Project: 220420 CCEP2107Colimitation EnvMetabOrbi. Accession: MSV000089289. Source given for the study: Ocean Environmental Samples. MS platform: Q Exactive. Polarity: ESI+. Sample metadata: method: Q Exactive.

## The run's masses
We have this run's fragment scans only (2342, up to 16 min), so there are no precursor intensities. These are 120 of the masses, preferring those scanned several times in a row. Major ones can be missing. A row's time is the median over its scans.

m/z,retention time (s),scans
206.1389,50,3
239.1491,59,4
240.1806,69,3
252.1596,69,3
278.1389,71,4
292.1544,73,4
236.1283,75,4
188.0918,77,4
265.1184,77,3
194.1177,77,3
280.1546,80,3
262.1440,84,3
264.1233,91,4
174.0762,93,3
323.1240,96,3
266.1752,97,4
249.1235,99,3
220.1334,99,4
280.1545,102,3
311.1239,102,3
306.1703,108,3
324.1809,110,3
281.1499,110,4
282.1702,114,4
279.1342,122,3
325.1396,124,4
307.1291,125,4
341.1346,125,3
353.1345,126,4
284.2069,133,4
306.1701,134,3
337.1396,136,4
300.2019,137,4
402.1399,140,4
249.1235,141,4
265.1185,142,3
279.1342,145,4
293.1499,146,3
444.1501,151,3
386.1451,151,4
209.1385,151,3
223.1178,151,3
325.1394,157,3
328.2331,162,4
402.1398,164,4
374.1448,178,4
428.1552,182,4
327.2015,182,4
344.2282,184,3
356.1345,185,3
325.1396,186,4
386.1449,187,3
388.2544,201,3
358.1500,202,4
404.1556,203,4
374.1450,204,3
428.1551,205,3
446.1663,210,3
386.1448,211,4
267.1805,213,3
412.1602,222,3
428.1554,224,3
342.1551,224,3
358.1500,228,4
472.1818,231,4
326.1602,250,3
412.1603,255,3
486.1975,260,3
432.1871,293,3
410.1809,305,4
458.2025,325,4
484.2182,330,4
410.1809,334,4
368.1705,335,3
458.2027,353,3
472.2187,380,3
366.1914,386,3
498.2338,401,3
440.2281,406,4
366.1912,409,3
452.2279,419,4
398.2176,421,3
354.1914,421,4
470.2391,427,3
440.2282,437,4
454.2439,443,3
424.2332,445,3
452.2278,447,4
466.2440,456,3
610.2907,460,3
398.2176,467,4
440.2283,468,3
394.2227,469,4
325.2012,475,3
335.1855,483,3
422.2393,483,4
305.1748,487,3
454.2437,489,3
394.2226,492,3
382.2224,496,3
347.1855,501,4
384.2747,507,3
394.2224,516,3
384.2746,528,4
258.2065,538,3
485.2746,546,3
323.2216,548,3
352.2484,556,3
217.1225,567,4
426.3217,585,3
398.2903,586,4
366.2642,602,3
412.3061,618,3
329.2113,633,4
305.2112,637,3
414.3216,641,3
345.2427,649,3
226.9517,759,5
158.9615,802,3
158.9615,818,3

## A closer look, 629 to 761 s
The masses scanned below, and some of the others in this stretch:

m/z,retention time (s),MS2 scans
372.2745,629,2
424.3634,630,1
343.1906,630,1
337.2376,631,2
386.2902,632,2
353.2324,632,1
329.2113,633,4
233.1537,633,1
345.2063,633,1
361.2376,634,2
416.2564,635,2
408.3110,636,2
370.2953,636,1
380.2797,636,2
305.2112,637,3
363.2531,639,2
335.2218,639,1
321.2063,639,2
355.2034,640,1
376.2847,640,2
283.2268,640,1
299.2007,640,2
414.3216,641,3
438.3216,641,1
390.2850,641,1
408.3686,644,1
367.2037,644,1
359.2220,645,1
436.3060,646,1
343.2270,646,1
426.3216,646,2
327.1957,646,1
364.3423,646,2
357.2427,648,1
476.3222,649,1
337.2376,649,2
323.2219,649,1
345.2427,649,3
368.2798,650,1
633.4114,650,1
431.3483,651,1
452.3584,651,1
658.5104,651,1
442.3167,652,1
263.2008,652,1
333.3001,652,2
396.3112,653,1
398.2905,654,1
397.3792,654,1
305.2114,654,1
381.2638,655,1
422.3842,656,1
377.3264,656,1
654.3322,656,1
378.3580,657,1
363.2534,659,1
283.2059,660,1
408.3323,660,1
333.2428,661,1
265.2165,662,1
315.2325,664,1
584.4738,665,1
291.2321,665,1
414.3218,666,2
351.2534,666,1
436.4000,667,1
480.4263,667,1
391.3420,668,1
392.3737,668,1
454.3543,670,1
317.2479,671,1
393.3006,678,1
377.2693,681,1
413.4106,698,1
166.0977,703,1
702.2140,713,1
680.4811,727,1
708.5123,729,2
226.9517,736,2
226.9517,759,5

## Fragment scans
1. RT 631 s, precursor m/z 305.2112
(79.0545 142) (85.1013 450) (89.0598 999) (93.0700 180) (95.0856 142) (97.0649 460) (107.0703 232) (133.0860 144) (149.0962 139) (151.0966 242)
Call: C19H29O3+; most likely C19H28O3 as [M+H]+. No structure assigned.
Peak formulas, by exact mass: 79.0545 C6H7+; 85.1013 C6H13+; 93.0700 C7H9+; 95.0856 C7H11+; 97.0649 C6H9O+; 107.0703 C4H11O3+; 149.0962 C10H13O+

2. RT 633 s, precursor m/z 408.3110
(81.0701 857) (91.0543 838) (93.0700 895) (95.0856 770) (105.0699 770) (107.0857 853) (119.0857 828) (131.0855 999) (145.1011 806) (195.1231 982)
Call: The ion is C24H42NO4+.
Peak formulas, by exact mass: 81.0701 C6H9+; 91.0543 C7H7+; 93.0700 C7H9+; 95.0856 C7H11+; 105.0699 C8H9+; 107.0857 C8H11+; 119.0857 C9H11+; 131.0855 C10H11+; 145.1011 C11H13+

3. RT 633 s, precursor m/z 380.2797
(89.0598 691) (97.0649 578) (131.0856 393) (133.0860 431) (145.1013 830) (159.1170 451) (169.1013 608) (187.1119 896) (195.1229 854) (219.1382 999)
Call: C22H38NO4+; most likely C22H34O4 as [M+NH4]+. No structure assigned.
Peak formulas, by exact mass: 97.0649 C6H9O+; 131.0856 C10H11+; 145.1013 C11H13+; 159.1170 C12H15+; 169.1013 C13H13+; 187.1119 C13H15O+; 219.1382 C14H19O2+

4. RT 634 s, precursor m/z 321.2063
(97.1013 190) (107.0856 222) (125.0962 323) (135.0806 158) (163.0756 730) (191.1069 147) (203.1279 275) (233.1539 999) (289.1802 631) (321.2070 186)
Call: C19H29O4+; most likely C19H28O4 as [M+H]+. No structure assigned.
Peak formulas, by exact mass: 97.1013 C7H13+; 107.0856 C8H11+; 125.0962 C8H13O+; 135.0806 C9H11O+; 163.0756 C10H11O2+; 191.1069 C12H15O2+; 203.1279 C10H19O4+; 233.1539 C15H21O2+ (loss of C4H8O2); 289.1802 C18H25O3+ (loss of CH4O); 321.2070 C19H29O4+ (precursor)

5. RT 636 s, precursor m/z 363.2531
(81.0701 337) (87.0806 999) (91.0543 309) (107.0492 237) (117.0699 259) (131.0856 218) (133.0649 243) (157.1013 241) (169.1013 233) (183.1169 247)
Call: Elutes with scan 3, and together they fit one molecule, C22H34O4, as [M+NH4]+ there and [M+H]+ here. That would make the ion C22H35O4+.
Peak formulas, by exact mass: 81.0701 C6H9+; 87.0806 C5H11O+; 91.0543 C7H7+; 107.0492 C7H7O+; 117.0699 C9H9+; 131.0856 C10H11+; 133.0649 C9H9O+; 157.1013 C12H13+; 169.1013 C13H13+; 183.1169 C14H15+

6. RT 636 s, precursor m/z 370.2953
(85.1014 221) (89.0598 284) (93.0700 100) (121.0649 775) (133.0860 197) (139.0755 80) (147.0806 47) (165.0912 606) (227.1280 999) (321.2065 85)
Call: C21H40NO4+; most likely C21H36O4 as [M+NH4]+. No structure assigned. Likely class: Phenol ethers.
Structure candidates for C21H36O4 [M+NH4]+, most likely first: CCCCCCC(C)(C)c1ccc(OCCOCCOCCO)cc1 29%; other 71%
Peak formulas, by exact mass: 85.1014 C6H13+; 93.0700 C7H9+; 121.0649 C8H9O+; 139.0755 C8H11O2+; 147.0806 C10H11O+; 165.0912 C10H13O2+; 227.1280 C12H19O4+

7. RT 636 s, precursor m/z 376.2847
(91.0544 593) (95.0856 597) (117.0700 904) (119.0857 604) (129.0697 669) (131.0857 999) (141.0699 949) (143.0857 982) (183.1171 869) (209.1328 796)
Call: The ion is C23H38NO3+.
Peak formulas, by exact mass: 91.0544 C7H7+; 95.0856 C7H11+; 117.0700 C9H9+; 119.0857 C9H11+; 129.0697 C10H9+; 131.0857 C10H11+; 141.0699 C11H9+; 143.0857 C11H11+; 183.1171 C14H15+

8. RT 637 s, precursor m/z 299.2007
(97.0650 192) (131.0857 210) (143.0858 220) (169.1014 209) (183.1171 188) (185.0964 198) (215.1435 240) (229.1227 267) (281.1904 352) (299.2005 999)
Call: The ion is C20H27O2+.
Peak formulas, by exact mass: 97.0650 C6H9O+; 131.0857 C10H11+; 143.0858 C11H11+; 169.1014 C13H13+; 183.1171 C14H15+; 185.0964 C13H13O+; 215.1435 C15H19O+ (loss of C5H8O); 229.1227 C15H17O2+ (loss of C5H10); 281.1904 C20H25O+ (loss of H2O); 299.2005 C20H27O2+ (precursor)

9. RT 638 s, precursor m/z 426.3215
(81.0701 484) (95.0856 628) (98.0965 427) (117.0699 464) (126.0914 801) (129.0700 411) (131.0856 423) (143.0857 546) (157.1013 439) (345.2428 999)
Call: The ion is C24H44NO5+.
Peak formulas, by exact mass: 81.0701 C6H9+; 95.0856 C7H11+; 117.0699 C9H9+; 129.0700 C10H9+; 131.0856 C10H11+; 143.0857 C11H11+; 157.1013 C12H13+; 345.2428 C22H33O3+

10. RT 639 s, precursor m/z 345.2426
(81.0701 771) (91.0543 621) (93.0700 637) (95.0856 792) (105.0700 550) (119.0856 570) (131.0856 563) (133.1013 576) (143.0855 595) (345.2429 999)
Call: The ion is C22H33O3+.
Peak formulas, by exact mass: 81.0701 C6H9+; 91.0543 C7H7+; 93.0700 C7H9+; 95.0856 C7H11+; 105.0700 C8H9+; 119.0856 C9H11+; 131.0856 C10H11+; 133.1013 C10H13+; 143.0855 C11H11+; 345.2429 C22H33O3+ (precursor)

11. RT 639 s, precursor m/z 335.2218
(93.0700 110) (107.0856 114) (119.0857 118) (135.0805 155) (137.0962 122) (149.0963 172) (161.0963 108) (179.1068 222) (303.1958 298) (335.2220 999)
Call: The ion is C20H31O4+.
Peak formulas, by exact mass: 93.0700 C7H9+; 107.0856 C8H11+; 119.0857 C9H11+; 135.0805 C9H11O+; 137.0962 C9H13O+; 149.0963 C10H13O+; 161.0963 C11H13O+; 179.1068 C11H15O2+; 303.1958 C19H27O3+ (loss of CH4O); 335.2220 C20H31O4+ (precursor)

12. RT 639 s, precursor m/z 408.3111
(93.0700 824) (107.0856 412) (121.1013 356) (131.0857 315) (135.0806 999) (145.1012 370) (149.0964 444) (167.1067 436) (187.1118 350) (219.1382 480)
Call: The ion is C24H42NO4+.
Peak formulas, by exact mass: 93.0700 C7H9+; 107.0856 C8H11+; 121.1013 C9H13+; 131.0857 C10H11+; 135.0806 C9H11O+; 145.1012 C11H13+; 149.0964 C10H13O+; 167.1067 C10H15O2+; 187.1118 C13H15O+; 219.1382 C14H19O2+

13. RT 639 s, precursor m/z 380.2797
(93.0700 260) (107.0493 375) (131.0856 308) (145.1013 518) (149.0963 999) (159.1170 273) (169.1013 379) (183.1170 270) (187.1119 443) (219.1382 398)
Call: C22H38NO4+; most likely C22H34O4 as [M+NH4]+. No structure assigned.
Peak formulas, by exact mass: 93.0700 C7H9+; 107.0493 C7H7O+; 131.0856 C10H11+; 145.1013 C11H13+; 149.0963 C10H13O+; 159.1170 C12H15+; 169.1013 C13H13+; 183.1170 C14H15+; 187.1119 C13H15O+; 219.1382 C14H19O2+

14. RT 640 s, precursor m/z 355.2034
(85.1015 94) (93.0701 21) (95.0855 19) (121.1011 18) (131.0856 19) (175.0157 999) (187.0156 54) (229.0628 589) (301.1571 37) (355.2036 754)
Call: C19H32O4P+; most likely C19H31O4P as [M+H]+. No structure assigned. Likely class: Organic phosphoric acids and derivatives.
Peak formulas, by exact mass: 85.1015 C6H13+; 175.0157 C6H8O4P+; 187.0156 C7H8O4P+; 229.0628 C10H14O4P+; 355.2036 C19H32O4P+ (precursor)

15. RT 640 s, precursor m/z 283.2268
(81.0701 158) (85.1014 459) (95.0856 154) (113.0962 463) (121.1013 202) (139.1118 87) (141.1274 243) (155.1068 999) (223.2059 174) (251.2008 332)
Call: The ion is C17H31O3+.
Peak formulas, by exact mass: 81.0701 C6H9+; 85.1014 C6H13+; 95.0856 C7H11+; 113.0962 C7H13O+; 121.1013 C9H13+; 139.1118 C9H15O+; 141.1274 C9H17O+; 155.1068 C9H15O2+; 223.2059 C15H27O+ (loss of C2H4O2); 251.2008 C16H27O2+ (loss of CH4O)

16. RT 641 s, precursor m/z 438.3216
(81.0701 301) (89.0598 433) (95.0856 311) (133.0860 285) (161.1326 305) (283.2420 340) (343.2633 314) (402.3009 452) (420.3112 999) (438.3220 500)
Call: The ion is C25H44NO5+.
Peak formulas, by exact mass: 81.0701 C6H9+; 95.0856 C7H11+; 161.1326 C12H17+; 343.2633 C23H35O2+; 402.3009 C25H40NO3+ (loss of 2 H2O); 420.3112 C25H42NO4+ (loss of H2O); 438.3220 C25H44NO5+ (precursor)

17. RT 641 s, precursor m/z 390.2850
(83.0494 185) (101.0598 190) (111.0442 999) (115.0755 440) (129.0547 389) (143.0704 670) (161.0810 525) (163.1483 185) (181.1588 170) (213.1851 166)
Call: C20H40NO6+; most likely C20H36O6 as [M+NH4]+. No structure assigned. Likely class: Fatty Acyls.
Peak formulas, by exact mass: 83.0494 C5H7O+; 101.0598 C5H9O2+; 111.0442 C6H7O2+; 115.0755 C6H11O2+; 129.0547 C6H9O3+; 143.0704 C7H11O3+; 161.0810 C7H13O4+; 163.1483 C12H19+; 181.1588 C12H21O+; 213.1851 C13H25O2+

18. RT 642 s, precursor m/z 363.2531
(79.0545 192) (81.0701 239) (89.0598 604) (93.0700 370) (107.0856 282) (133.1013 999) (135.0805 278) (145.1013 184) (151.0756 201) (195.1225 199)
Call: Appears at about the same time as scan 3, and together they fit one molecule, C22H34O4, as [M+NH4]+ there and [M+H]+ here. So this ion is probably C22H35O4+.
Peak formulas, by exact mass: 79.0545 C6H7+; 81.0701 C6H9+; 93.0700 C7H9+; 107.0856 C8H11+; 133.1013 C10H13+; 135.0805 C9H11O+; 145.1013 C11H13+; 151.0756 C9H11O2+

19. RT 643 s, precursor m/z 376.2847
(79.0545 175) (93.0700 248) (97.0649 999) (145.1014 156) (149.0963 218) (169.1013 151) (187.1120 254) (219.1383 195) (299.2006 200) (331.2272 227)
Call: The ion is C23H38NO3+.
Peak formulas, by exact mass: 79.0545 C6H7+; 93.0700 C7H9+; 97.0649 C6H9O+; 145.1014 C11H13+; 149.0963 C10H13O+; 169.1013 C13H13+; 187.1120 C13H15O+; 219.1383 C14H19O2+; 299.2006 C20H27O2+; 331.2272 C21H31O3+ (loss of C2H7N)

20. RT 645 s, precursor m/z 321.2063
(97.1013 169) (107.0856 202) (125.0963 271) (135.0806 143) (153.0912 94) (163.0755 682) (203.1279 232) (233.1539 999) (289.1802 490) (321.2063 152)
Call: C19H29O4+; most likely C19H28O4 as [M+H]+. No structure assigned.
Peak formulas, by exact mass: 97.1013 C7H13+; 107.0856 C8H11+; 125.0963 C8H13O+; 135.0806 C9H11O+; 153.0912 C9H13O2+; 163.0755 C10H11O2+; 203.1279 C10H19O4+; 233.1539 C15H21O2+ (loss of C4H8O2); 289.1802 C18H25O3+ (loss of CH4O); 321.2063 C19H29O4+ (precursor)

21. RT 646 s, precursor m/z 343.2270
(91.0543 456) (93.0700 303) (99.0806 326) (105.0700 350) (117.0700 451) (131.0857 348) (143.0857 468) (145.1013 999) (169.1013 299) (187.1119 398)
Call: The ion is C22H31O3+.
Peak formulas, by exact mass: 91.0543 C7H7+; 93.0700 C7H9+; 99.0806 C6H11O+; 105.0700 C8H9+; 117.0700 C9H9+; 131.0857 C10H11+; 143.0857 C11H11+; 145.1013 C11H13+; 169.1013 C13H13+; 187.1119 C13H15O+

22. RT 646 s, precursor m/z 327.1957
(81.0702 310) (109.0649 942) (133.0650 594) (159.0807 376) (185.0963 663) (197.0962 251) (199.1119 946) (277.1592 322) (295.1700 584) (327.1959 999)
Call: The ion is C21H27O3+.
Peak formulas, by exact mass: 81.0702 C6H9+; 109.0649 C7H9O+; 133.0650 C9H9O+; 159.0807 C11H11O+; 185.0963 C13H13O+; 197.0962 C14H13O+; 199.1119 C14H15O+; 277.1592 C20H21O+; 295.1700 C20H23O2+ (loss of CH4O); 327.1959 C21H27O3+ (precursor)

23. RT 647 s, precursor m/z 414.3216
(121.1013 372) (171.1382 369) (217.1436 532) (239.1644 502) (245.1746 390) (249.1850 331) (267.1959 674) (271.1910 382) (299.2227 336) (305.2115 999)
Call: Tentative composition C23H44NO5+.
Peak formulas, by exact mass: 121.1013 C9H13+; 171.1382 C10H19O2+; 217.1436 C11H21O4+; 239.1644 C14H23O3+; 245.1746 C13H25O4+; 267.1959 C16H27O3+; 271.1910 C15H27O4+; 299.2227 C17H31O4+

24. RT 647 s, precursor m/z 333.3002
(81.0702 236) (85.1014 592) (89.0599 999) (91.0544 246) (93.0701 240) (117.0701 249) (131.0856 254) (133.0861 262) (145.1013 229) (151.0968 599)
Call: Tentative composition C19H41O4+.
Structure candidates for C19H40O4 [M+H]+, most likely first: 2-[2-(2-tridecoxyethoxy)ethoxy]ethanol, CCCCCCCCCCCCCOCCOCCOCCO 38%; other 62%
Peak formulas, by exact mass: 81.0702 C6H9+; 85.1014 C6H13+; 91.0544 C7H7+; 93.0701 C7H9+; 151.0968 C6H15O4+

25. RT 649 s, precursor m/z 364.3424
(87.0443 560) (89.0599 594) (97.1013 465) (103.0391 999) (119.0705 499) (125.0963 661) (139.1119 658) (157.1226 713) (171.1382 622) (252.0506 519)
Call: C20H46NO4+; most likely C20H42O4 as [M+NH4]+. No structure assigned. A better scan would help confirm this.
Peak formulas, by exact mass: 87.0443 C4H7O2+; 97.1013 C7H13+; 103.0391 C4H7O3+; 119.0705 C5H11O3+; 125.0963 C8H13O+; 139.1119 C9H15O+; 157.1226 C9H17O2+; 171.1382 C10H19O2+

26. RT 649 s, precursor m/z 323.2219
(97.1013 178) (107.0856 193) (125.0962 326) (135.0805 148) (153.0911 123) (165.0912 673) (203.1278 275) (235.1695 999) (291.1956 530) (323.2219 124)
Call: The ion is C19H31O4+.
Peak formulas, by exact mass: 97.1013 C7H13+; 107.0856 C8H11+; 125.0962 C8H13O+; 135.0805 C9H11O+; 153.0911 C9H13O2+; 165.0912 C10H13O2+; 203.1278 C10H19O4+; 235.1695 C15H23O2+ (loss of C4H8O2); 291.1956 C18H27O3+ (loss of CH4O); 323.2219 C19H31O4+ (precursor)

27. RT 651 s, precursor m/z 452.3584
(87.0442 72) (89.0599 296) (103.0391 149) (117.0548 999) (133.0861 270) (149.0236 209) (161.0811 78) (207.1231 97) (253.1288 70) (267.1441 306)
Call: C23H50NO7+; most likely C23H46O7 as [M+NH4]+. No structure assigned. Likely class: Carboxylic acids and derivatives.
Structure candidates for C23H46O7 [M+NH4]+, most likely first: CCCCCCCCCCCCOCCOCCOCCOCCOCC(=O)OC 18%; other 82%
Peak formulas, by exact mass: 87.0442 C4H7O2+; 89.0599 C4H9O2+; 103.0391 C4H7O3+; 117.0548 C5H9O3+; 133.0861 C6H13O3+; 161.0811 C7H13O4+; 207.1231 C9H19O5+; 253.1288 C10H21O7+; 267.1441 C11H23O7+

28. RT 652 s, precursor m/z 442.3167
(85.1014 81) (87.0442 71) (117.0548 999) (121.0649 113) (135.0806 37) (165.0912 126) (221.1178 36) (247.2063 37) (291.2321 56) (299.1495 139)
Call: C24H44NO6+; most likely C24H40O6 as [M+NH4]+. No structure assigned. Likely class: Phenol ethers.
Structure candidates for C24H40O6 [M+NH4]+, most likely first: CCCCCCCCCc1ccc(OCCOCCOCCOCC(=O)OC)cc1 43%; CCCCCCC(C)(C)c1ccc(OCCOCCOCCOCC(=O)OC)cc1 (in silico) 4%; other 53%
Peak formulas, by exact mass: 85.1014 C6H13+; 87.0442 C4H7O2+; 117.0548 C5H9O3+; 121.0649 C8H9O+; 165.0912 C10H13O2+; 291.2321 C19H31O2+; 299.1495 C15H23O6+

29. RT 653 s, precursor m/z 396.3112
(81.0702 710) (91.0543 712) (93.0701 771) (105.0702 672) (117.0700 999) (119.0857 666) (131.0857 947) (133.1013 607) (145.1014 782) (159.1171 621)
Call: The ion is C23H42NO4+.
Peak formulas, by exact mass: 81.0702 C6H9+; 91.0543 C7H7+; 93.0701 C7H9+; 105.0702 C8H9+; 117.0700 C9H9+; 119.0857 C9H11+; 131.0857 C10H11+; 133.1013 C10H13+; 145.1014 C11H13+; 159.1171 C12H15+

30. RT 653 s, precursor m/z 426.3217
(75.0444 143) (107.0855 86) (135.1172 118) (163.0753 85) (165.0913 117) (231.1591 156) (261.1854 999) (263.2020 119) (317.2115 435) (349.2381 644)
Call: Tentative composition C24H44NO5+.

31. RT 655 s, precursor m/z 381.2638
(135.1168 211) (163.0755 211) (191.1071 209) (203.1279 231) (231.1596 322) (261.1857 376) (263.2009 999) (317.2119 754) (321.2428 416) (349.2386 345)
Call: The ion is C22H37O5+.
Peak formulas, by exact mass: 135.1168 C10H15+; 163.0755 C10H11O2+; 191.1071 C12H15O2+; 203.1279 C10H19O4+; 231.1596 C12H23O4+; 261.1857 C17H25O2+; 263.2009 C17H27O2+; 317.2119 C20H29O3+; 321.2428 C20H33O3+ (loss of C2H4O2); 349.2386 C21H33O4+ (loss of CH4O)

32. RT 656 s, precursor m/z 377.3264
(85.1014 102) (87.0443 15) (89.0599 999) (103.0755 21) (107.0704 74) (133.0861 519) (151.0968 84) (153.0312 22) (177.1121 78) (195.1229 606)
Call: C21H45O5+; most likely C21H44O5 as [M+H]+. No structure assigned. Likely class: Organooxygen compounds.
Structure candidates for C21H44O5 [M+H]+, most likely first: 2-[2-[2-(2-tridecoxyethoxy)ethoxy]ethoxy]ethanol, CCCCCCCCCCCCCOCCOCCOCCOCCO 43%; 2-[2-[2-[2-(11-methyldodecoxy)ethoxy]ethoxy]ethoxy]ethanol, CC(C)CCCCCCCCCCOCCOCCOCCOCCO 5%; other 52%
Peak formulas, by exact mass: 85.1014 C6H13+; 107.0704 C4H11O3+; 151.0968 C6H15O4+; 195.1229 C8H19O5+

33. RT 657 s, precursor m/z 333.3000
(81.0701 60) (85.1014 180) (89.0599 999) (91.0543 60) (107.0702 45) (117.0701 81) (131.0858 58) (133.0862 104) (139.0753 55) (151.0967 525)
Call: C19H41O4+; most likely C19H40O4 as [M+H]+. No structure assigned. Likely class: Organooxygen compounds.
Structure candidates for C19H40O4 [M+H]+, most likely first: 2-[2-(2-tridecoxyethoxy)ethoxy]ethanol, CCCCCCCCCCCCCOCCOCCOCCO 51%; other 49%
Peak formulas, by exact mass: 81.0701 C6H9+; 85.1014 C6H13+; 91.0543 C7H7+; 107.0702 C4H11O3+; 151.0967 C6H15O4+

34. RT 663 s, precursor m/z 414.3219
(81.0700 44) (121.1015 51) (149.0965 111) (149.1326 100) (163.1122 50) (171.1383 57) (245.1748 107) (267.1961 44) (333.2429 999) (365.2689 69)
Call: C23H44NO5+; most likely C23H40O5 as [M+NH4]+. No structure assigned.
Peak formulas, by exact mass: 81.0700 C6H9+; 121.1015 C9H13+; 149.0965 C10H13O+; 149.1326 C11H17+; 163.1122 C11H15O+; 171.1383 C10H19O2+; 245.1748 C13H25O4+; 267.1961 C16H27O3+; 333.2429 C21H33O3+; 365.2689 C22H37O4+

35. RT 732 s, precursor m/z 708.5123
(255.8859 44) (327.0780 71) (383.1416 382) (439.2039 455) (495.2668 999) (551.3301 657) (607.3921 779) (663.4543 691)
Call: Neutral losses: C2H7N to 663.4543. Formula candidates: C44H71NO4P+ 0.13. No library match.

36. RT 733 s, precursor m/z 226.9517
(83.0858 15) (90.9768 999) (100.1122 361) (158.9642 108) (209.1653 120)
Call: Likely salt cluster ion. A better scan would help confirm this.

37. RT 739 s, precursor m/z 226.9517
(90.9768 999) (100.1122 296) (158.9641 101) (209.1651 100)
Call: Likely salt cluster ion.

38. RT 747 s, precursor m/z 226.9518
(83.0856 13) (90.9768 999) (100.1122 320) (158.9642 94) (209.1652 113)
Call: Likely salt cluster ion.

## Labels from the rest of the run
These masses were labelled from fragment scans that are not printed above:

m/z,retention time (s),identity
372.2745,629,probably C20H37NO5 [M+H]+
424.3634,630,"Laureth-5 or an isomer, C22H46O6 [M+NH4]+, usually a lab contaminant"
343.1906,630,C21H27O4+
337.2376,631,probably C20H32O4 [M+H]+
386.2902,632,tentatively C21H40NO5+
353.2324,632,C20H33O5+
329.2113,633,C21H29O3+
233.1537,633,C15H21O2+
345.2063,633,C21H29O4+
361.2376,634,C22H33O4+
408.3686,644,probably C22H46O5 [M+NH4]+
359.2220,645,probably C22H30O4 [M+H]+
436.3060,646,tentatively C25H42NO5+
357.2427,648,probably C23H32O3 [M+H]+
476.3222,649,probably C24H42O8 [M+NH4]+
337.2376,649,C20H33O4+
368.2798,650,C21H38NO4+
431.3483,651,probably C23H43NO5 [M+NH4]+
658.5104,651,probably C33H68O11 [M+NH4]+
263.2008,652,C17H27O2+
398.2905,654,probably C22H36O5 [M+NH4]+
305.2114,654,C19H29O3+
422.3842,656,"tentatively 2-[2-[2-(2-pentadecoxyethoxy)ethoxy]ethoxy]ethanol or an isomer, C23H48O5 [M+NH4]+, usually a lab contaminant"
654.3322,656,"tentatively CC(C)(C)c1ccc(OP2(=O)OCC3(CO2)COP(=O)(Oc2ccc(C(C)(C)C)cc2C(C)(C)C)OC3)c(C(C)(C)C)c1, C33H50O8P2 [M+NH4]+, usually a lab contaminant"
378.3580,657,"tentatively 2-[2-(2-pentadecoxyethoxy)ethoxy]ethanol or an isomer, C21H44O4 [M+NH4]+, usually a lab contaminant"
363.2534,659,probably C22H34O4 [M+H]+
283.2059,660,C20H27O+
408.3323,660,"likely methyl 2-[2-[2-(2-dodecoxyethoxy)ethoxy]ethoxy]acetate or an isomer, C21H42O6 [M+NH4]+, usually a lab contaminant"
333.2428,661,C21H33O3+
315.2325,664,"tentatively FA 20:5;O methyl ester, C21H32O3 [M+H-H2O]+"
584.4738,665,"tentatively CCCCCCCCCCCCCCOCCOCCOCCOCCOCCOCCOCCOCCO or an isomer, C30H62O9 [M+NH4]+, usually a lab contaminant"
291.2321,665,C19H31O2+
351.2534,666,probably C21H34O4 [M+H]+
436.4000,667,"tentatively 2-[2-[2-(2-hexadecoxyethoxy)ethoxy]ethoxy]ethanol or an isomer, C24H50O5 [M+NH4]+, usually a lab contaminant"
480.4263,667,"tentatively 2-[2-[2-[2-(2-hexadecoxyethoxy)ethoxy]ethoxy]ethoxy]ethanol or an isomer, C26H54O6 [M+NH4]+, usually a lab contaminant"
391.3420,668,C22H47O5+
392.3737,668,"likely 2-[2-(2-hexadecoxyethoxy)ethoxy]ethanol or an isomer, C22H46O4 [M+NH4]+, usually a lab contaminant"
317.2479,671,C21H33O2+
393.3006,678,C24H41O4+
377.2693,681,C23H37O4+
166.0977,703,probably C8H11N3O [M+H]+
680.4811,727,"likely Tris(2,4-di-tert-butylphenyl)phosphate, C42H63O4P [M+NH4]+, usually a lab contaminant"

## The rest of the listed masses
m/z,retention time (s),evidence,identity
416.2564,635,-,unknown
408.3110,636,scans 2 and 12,C24H42NO4+
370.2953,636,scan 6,probably C21H36O4 [M+NH4]+
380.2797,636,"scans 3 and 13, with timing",probably [M+NH4]+ of the molecule that gives 363.2531 (C22H34O4)
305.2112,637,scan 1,probably C19H28O3 [M+H]+
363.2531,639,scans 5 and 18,probably C22H34O4 [M+H]+
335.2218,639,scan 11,C20H31O4+
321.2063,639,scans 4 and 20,probably C19H28O4 [M+H]+
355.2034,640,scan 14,probably C19H31O4P [M+H]+
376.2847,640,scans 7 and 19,C23H38NO3+
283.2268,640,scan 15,C17H31O3+
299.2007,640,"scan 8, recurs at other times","C20H27O2+ (perhaps background, or a peak's tail)"
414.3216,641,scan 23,tentatively C23H44NO5+
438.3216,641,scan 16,C25H44NO5+
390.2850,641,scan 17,probably C20H36O6 [M+NH4]+
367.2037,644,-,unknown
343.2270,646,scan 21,C22H31O3+
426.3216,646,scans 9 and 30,C24H44NO5+
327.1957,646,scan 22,C21H27O3+
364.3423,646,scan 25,probably C20H42O4 [M+NH4]+
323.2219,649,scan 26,C19H31O4+
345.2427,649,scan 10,C22H33O3+
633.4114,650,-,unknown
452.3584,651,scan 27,probably C23H46O7 [M+NH4]+
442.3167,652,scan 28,probably C24H40O6 [M+NH4]+
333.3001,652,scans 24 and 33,probably C19H40O4 [M+H]+
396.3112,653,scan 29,C23H42NO4+
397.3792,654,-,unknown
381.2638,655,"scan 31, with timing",probably [M+H]+ of the molecule that gives 398.2905 (C22H36O5)
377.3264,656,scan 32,probably C21H44O5 [M+H]+
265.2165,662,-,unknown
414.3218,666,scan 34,probably C23H40O5 [M+NH4]+
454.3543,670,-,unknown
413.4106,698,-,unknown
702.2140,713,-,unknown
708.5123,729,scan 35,unknown
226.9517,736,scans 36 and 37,probably a salt cluster ion
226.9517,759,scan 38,probably a salt cluster ion

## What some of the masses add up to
- At 639 s, 2 masses probably come from one molecule, C22H34O4: 363.2531 [M+H]+ and 380.2797 [M+NH4]+.
- At 654 s, 2 masses probably come from one molecule, C22H36O5: 398.2905 [M+NH4]+ and 381.2638 [M+H]+.